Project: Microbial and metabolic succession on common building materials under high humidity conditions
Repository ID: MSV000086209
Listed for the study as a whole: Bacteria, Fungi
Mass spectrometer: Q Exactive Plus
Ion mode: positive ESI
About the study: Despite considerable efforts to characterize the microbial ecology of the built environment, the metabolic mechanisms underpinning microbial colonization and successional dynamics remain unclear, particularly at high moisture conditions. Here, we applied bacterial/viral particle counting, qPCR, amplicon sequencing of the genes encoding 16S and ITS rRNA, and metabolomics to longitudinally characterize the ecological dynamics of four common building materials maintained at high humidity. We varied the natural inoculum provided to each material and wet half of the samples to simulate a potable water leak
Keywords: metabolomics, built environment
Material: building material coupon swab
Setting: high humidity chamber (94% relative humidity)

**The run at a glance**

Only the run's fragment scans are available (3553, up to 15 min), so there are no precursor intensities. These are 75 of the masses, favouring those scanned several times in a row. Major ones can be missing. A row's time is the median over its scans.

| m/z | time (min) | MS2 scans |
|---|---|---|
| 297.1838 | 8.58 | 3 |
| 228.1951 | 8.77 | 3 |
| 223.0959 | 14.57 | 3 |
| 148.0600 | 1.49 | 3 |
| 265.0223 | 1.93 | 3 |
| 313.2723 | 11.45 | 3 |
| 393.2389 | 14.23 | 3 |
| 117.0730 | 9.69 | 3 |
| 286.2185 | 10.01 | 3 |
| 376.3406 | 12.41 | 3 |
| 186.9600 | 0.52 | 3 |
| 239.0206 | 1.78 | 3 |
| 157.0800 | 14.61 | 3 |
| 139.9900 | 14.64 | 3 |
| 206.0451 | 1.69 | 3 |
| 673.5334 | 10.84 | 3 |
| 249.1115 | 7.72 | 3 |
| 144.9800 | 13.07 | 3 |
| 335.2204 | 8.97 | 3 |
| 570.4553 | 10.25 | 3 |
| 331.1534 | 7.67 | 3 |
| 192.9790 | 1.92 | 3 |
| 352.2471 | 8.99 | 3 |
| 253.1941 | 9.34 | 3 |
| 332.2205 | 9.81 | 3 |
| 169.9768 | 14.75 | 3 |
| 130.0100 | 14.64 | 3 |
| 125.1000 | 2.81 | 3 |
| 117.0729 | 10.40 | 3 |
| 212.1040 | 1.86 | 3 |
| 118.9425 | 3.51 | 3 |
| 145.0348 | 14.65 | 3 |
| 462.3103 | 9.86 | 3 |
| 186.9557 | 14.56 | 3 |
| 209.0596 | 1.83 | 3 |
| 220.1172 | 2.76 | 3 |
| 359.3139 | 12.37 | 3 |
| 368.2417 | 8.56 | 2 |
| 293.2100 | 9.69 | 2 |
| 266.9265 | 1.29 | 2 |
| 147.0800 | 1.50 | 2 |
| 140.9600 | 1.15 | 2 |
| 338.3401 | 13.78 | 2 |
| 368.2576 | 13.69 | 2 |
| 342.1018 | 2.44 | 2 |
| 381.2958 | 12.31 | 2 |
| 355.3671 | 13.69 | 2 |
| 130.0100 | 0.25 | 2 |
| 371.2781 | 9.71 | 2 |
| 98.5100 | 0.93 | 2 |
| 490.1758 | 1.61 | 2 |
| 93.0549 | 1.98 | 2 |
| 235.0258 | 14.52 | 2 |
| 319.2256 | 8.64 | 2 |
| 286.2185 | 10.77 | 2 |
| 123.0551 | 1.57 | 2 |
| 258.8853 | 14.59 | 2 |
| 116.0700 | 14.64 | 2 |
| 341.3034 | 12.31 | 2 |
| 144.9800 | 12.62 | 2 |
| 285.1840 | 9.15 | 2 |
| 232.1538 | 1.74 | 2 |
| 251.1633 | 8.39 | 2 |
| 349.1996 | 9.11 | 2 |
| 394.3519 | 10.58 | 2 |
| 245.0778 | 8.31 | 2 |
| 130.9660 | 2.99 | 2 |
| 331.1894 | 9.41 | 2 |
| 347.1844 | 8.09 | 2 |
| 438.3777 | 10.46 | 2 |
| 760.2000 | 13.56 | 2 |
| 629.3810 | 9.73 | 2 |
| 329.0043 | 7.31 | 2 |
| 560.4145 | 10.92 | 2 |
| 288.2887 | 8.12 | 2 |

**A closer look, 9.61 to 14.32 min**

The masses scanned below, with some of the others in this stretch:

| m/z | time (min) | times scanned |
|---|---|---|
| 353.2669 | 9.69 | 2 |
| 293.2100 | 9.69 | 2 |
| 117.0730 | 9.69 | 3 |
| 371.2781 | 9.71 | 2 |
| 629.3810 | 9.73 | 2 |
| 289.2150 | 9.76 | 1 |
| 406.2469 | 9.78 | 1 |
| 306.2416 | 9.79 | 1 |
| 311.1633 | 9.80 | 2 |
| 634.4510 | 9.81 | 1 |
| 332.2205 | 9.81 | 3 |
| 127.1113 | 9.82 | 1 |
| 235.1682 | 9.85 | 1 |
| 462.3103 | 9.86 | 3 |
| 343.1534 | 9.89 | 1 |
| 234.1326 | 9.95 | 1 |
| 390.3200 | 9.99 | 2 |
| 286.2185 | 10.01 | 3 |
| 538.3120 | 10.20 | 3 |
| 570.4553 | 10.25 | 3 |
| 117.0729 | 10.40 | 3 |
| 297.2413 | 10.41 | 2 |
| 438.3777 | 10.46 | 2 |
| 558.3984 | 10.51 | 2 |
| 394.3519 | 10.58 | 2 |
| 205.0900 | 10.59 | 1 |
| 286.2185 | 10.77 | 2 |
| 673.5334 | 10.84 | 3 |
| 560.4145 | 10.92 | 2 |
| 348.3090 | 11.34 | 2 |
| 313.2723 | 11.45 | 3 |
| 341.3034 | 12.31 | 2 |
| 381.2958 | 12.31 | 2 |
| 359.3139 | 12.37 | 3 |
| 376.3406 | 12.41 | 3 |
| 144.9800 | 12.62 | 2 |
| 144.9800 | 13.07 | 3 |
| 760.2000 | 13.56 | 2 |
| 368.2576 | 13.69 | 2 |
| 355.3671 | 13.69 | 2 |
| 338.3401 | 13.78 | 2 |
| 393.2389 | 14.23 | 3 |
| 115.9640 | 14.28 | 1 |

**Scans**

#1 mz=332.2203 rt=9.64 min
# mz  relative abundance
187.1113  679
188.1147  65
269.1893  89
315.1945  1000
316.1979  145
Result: Ion formula C20H30NO3+; adduct and structure open.
Peaks:
  187.1113 C13H15O+
  269.1893 C19H25O+ (loss of CH5NO2)
  315.1945 C20H27O3+ (loss of NH3)

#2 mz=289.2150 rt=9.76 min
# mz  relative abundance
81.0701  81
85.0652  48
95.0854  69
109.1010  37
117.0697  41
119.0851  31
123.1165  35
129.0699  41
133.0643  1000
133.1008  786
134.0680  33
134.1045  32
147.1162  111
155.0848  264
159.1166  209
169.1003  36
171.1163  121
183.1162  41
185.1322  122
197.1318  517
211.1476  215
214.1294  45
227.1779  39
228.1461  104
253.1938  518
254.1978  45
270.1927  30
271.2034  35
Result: Ion formula C19H29O2+; adduct and structure open.
Peaks:
  81.0701 C6H9+
  85.0652 C5H9O+
  95.0854 C7H11+
  117.0697 C9H9+
  129.0699 C10H9+
  133.0643 C9H9O+
  133.1008 C10H13+
  147.1162 C11H15+
  155.0848 C12H11+
  159.1166 C12H15+
  171.1163 C13H15+
  185.1322 C14H17+
  211.1476 C16H19+
  253.1938 C19H25+ (loss of 2 H2O)

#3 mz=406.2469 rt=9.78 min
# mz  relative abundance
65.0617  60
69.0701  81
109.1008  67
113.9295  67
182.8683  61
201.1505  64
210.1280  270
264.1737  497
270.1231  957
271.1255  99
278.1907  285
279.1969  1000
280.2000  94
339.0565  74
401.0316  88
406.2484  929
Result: Ion C25H32N3O2+, likely [M+H]+ of C25H31N3O2; structure open.
Peaks:
  69.0701 C5H9+
  109.1008 C8H13+
  210.1280 C15H16N+
  264.1737 C19H22N+
  270.1231 C15H16N3O2+
  278.1907 C20H24N+
  279.1969 C20H25N+•
  406.2484 C25H32N3O2+ (precursor)

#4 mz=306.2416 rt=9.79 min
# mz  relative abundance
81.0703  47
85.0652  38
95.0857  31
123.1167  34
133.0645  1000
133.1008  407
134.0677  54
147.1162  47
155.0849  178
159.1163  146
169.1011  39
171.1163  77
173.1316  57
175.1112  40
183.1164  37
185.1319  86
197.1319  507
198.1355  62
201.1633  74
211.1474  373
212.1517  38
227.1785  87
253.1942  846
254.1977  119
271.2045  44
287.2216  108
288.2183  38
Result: Ion C19H32NO2+, likely [M+NH4]+ of C19H28O2; structure open.
Peaks:
  81.0703 C6H9+
  133.0645 C9H9O+
  133.1008 C10H13+
  147.1162 C11H15+
  155.0849 C12H11+
  159.1163 C12H15+
  173.1316 C13H17+
  201.1633 C15H21+
  211.1474 C16H19+
  227.1785 C17H23+
  253.1942 C19H25+ (loss of 2 H2O + NH3)
  271.2045 C19H27O+ (loss of H2O + NH3)

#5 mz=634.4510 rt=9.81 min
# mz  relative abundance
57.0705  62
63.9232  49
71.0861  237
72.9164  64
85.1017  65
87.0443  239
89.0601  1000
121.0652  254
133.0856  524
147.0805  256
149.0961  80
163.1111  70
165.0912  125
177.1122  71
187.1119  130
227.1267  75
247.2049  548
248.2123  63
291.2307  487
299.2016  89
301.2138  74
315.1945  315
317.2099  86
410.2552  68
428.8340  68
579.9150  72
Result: C33H60O10, [M+NH4]+: Nonoxynol-9 or an isomer (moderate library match). C(COc1ccc(CCCCCCCCC)cc1)OCCOCCOCCOCCOCCOCCOCCOCCO.
Peaks:
  57.0705 C4H9+
  71.0861 C5H11+
  85.1017 C6H13+
  87.0443 C4H7O2+
  89.0601 C4H9O2+
  121.0652 C8H9O+
  133.0856 C6H13O3+
  147.0805 C10H11O+
  149.0961 C10H13O+
  163.1111 C11H15O+
  165.0912 C10H13O2+
  177.1122 C8H17O4+
  247.2049 C17H27O+
  291.2307 C19H31O2+

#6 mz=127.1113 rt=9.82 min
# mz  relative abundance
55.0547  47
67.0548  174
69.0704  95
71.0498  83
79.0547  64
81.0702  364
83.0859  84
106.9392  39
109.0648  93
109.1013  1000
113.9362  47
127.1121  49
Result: Ion C8H15O+, likely [M+H]+ of C8H14O; structure open.
Peaks:
  55.0547 C4H7+ (loss of C4H8O)
  67.0548 C5H7+ (loss of C3H8O)
  69.0704 C5H9+ (loss of C3H6O)
  71.0498 C4H7O+ (loss of C4H8)
  79.0547 C6H7+
  81.0702 C6H9+ (loss of C2H6O)
  83.0859 C6H11+ (loss of C2H4O)
  109.1013 C8H13+ (loss of H2O)
  127.1121 C8H15O+ (precursor)

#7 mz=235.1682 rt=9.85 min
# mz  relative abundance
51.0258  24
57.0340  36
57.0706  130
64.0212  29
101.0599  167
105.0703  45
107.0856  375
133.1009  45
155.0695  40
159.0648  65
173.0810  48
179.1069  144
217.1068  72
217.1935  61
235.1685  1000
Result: Ion C15H23O2+, likely [M+H]+ of C15H22O2; structure open. Likely class: Benzene and substituted derivatives.
Chance of each structure for C15H22O2 [M+H]+:
  3,5-Ditert-butyl-4-hydroxybenzaldehyde, CC(C)(C)c1cc(C=O)cc(C(C)(C)C)c1O (0.30)
  3,5-Di-tert-butylsalicylaldehyde, CC(C)(C)c1cc(C=O)c(O)c(C(C)(C)C)c1 (0.07)
  something else (0.63)
Peaks:
  57.0340 C3H5O+
  57.0706 C4H9+
  101.0599 C5H9O2+
  105.0703 C8H9+
  107.0856 C8H11+
  133.1009 C10H13+
  179.1069 C11H15O2+ (loss of C4H8)
  235.1685 C15H23O2+ (precursor)

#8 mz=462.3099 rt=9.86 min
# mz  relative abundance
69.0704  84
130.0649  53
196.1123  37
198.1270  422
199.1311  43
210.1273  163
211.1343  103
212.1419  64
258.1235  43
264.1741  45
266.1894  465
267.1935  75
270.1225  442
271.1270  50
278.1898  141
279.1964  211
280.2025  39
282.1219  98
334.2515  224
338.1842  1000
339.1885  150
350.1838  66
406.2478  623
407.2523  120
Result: [M+H]+, C29H39N3O2, C=CC(C)(C)c1[nH]c2c(CC=C(C)C)cc(CC=C(C)C)cc2c1CC1NC(=O)C(C)NC1=O, echinulin [level 2].
Peaks:
  130.0649 C9H8N+ indolylmethyl (quinolinium)
  196.1123 C14H14N+
  198.1270 C14H16N+
  210.1273 C15H16N+
  264.1741 C19H22N+
  266.1894 C19H24N+
  270.1225 C15H16N3O2+
  278.1898 C20H24N+
  334.2515 C24H32N+
  406.2478 C25H32N3O2+ (loss of C4H8)

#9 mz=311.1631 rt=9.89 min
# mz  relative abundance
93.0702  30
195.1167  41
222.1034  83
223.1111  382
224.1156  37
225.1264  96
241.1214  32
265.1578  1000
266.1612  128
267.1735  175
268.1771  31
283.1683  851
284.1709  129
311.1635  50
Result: Ion formula C20H23O3+; adduct and structure open.
Peaks:
  195.1167 C15H15+
  223.1111 C16H15O+ (loss of C4H8O2)
  225.1264 C16H17O+ (loss of C4H6O2)
  265.1578 C19H21O+ (loss of CH2O2)
  267.1735 C19H23O+ (loss of CO2)
  283.1683 C19H23O2+ (loss of CO)
  311.1635 C20H23O3+ (precursor)

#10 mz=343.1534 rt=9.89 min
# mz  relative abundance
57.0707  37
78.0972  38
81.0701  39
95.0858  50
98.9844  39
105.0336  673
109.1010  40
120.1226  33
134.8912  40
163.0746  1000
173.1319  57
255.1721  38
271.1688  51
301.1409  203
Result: Ion formula C20H23O5+; adduct and structure open.
Peaks:
  95.0858 C7H11+
  105.0336 C7H5O+
  163.0746 C10H11O2+
  173.1319 C13H17+
  271.1688 C18H23O2+ (loss of C2O3)

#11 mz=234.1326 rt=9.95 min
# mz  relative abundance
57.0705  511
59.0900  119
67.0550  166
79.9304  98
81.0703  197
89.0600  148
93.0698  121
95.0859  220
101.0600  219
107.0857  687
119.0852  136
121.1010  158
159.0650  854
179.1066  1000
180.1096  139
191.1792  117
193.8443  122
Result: Ion formula probably C10H20NO5+. Another ion of the same compound would help confirm this.
Peaks:
  57.0705 C4H9+
  67.0550 C5H7+
  81.0703 C6H9+
  89.0600 C4H9O2+
  93.0698 C7H9+
  95.0859 C7H11+
  101.0600 C5H9O2+
  107.0857 C8H11+
  119.0852 C9H11+
  121.1010 C9H13+
  159.0650 C7H11O4+ (loss of C3H9NO)

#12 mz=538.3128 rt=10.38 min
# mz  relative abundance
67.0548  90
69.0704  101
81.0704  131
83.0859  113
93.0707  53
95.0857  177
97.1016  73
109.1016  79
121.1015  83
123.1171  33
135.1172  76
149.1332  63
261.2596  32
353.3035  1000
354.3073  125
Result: Ion formula C25H49NO9P+; adduct and structure open.
Peaks:
  67.0548 C5H7+
  69.0704 C5H9+
  81.0704 C6H9+
  83.0859 C6H11+
  93.0707 C7H9+
  95.0857 C7H11+
  97.1016 C7H13+
  109.1016 C8H13+
  121.1015 C9H13+
  135.1172 C10H15+
  149.1332 C11H17+
  353.3035 C22H41O3+

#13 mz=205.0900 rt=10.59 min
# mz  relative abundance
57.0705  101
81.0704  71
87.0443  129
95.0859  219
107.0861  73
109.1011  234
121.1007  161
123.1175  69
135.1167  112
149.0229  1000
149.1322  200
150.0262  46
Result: Fragments with one fitting formula: 123.1175 C9H15+, 109.1011 C8H13+, 95.0859 C7H11+, 87.0443 C4H7O2+, 81.0704 C6H9+, 57.0705 C4H9+.

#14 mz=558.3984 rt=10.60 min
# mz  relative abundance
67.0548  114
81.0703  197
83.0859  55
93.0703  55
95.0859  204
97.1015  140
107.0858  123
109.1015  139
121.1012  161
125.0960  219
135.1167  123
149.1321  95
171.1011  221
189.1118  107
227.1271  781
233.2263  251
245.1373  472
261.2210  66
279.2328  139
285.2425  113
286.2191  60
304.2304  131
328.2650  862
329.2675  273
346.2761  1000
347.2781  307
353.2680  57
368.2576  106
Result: Ion C30H56NO8+, likely [M+NH4]+ of C30H52O8; structure open. A better scan would help confirm this.
Peaks:
  67.0548 C5H7+
  81.0703 C6H9+
  83.0859 C6H11+
  93.0703 C7H9+
  95.0859 C7H11+
  97.1015 C7H13+
  107.0858 C8H11+
  109.1015 C8H13+
  121.1012 C9H13+
  125.0960 C8H13O+
  135.1167 C10H15+
  149.1321 C11H17+
  171.1011 C9H15O3+
  189.1118 C9H17O4+
  227.1271 C12H19O4+
  233.2263 C17H29+
  245.1373 C12H21O5+
  261.2210 C18H29O+
  279.2328 C18H31O2+
  285.2425 C17H33O3+
  353.2680 C21H37O4+

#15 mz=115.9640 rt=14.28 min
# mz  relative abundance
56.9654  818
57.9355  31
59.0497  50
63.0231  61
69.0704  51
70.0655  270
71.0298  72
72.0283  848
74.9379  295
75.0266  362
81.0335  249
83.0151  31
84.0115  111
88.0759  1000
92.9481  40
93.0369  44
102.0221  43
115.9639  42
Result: Not annotated.

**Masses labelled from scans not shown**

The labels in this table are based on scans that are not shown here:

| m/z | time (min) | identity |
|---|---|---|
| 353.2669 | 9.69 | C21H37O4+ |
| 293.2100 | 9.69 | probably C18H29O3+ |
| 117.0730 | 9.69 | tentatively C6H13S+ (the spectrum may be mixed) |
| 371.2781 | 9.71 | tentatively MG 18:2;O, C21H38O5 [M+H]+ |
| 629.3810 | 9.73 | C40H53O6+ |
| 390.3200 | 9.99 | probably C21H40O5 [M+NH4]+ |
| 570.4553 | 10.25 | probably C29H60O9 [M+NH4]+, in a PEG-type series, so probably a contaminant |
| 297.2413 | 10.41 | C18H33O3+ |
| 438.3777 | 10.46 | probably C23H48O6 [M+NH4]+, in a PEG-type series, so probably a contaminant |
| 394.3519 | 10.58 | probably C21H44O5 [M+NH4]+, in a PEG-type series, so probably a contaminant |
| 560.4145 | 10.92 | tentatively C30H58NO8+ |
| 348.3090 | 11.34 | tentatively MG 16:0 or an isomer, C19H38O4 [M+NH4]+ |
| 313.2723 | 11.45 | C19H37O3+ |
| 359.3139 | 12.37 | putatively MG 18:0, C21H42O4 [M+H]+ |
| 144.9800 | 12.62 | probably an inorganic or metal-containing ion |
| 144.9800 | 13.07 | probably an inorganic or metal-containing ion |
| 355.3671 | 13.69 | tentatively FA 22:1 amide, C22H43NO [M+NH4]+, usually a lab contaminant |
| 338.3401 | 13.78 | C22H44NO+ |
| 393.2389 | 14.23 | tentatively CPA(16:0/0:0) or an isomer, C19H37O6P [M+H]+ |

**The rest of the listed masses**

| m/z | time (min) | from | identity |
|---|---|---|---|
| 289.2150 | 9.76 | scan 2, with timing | probably [M+H]+ of the molecule that gives 306.2416 (C19H28O2) |
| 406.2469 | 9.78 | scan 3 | probably C25H31N3O2 [M+H]+ |
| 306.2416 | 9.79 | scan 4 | probably C19H28O2 [M+NH4]+ |
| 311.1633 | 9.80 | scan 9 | C20H23O3+ |
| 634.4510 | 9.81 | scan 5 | tentatively Nonoxynol-9 or an isomer, C33H60O10 [M+NH4]+, usually a lab contaminant |
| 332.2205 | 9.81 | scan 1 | C20H30NO3+ |
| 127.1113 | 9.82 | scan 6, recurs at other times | probably C8H14O [M+H]+ (perhaps background, or a peak's tail) |
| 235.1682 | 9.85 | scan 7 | probably C15H22O2 [M+H]+ |
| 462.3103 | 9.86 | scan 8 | putatively echinulin, C29H39N3O2 [M+H]+ |
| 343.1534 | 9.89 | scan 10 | C20H23O5+ |
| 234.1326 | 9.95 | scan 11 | tentatively C10H20NO5+ |
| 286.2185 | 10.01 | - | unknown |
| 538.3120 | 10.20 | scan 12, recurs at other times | C25H49NO9P+ (perhaps background, or a peak's tail) |
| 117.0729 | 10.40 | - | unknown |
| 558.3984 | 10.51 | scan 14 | probably C30H52O8 [M+NH4]+ |
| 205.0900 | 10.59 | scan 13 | unknown |
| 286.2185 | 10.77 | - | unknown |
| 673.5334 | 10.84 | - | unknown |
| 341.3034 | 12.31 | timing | probably [M+H-H2O]+ of the molecule that gives 359.3139 (putatively MG 18:0) |
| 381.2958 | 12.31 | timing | probably [M+Na]+ of the molecule that gives 359.3139 (putatively MG 18:0) |
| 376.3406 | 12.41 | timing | probably [M+NH4]+ of the molecule that gives 359.3139 (putatively MG 18:0) |
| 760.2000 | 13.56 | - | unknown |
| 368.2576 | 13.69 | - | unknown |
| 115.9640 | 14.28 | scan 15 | unknown |

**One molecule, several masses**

- At 9.79 min, 2 masses probably come from one molecule, C19H28O2: 306.2416 [M+NH4]+ and 289.2150 [M+H]+.
- At 12.37 min, 4 masses probably come from one molecule, putatively MG 18:0 (C21H42O4): 359.3139 [M+H]+, 381.2958 [M+Na]+, 376.3406 [M+NH4]+ and 341.3034 [M+H-H2O]+.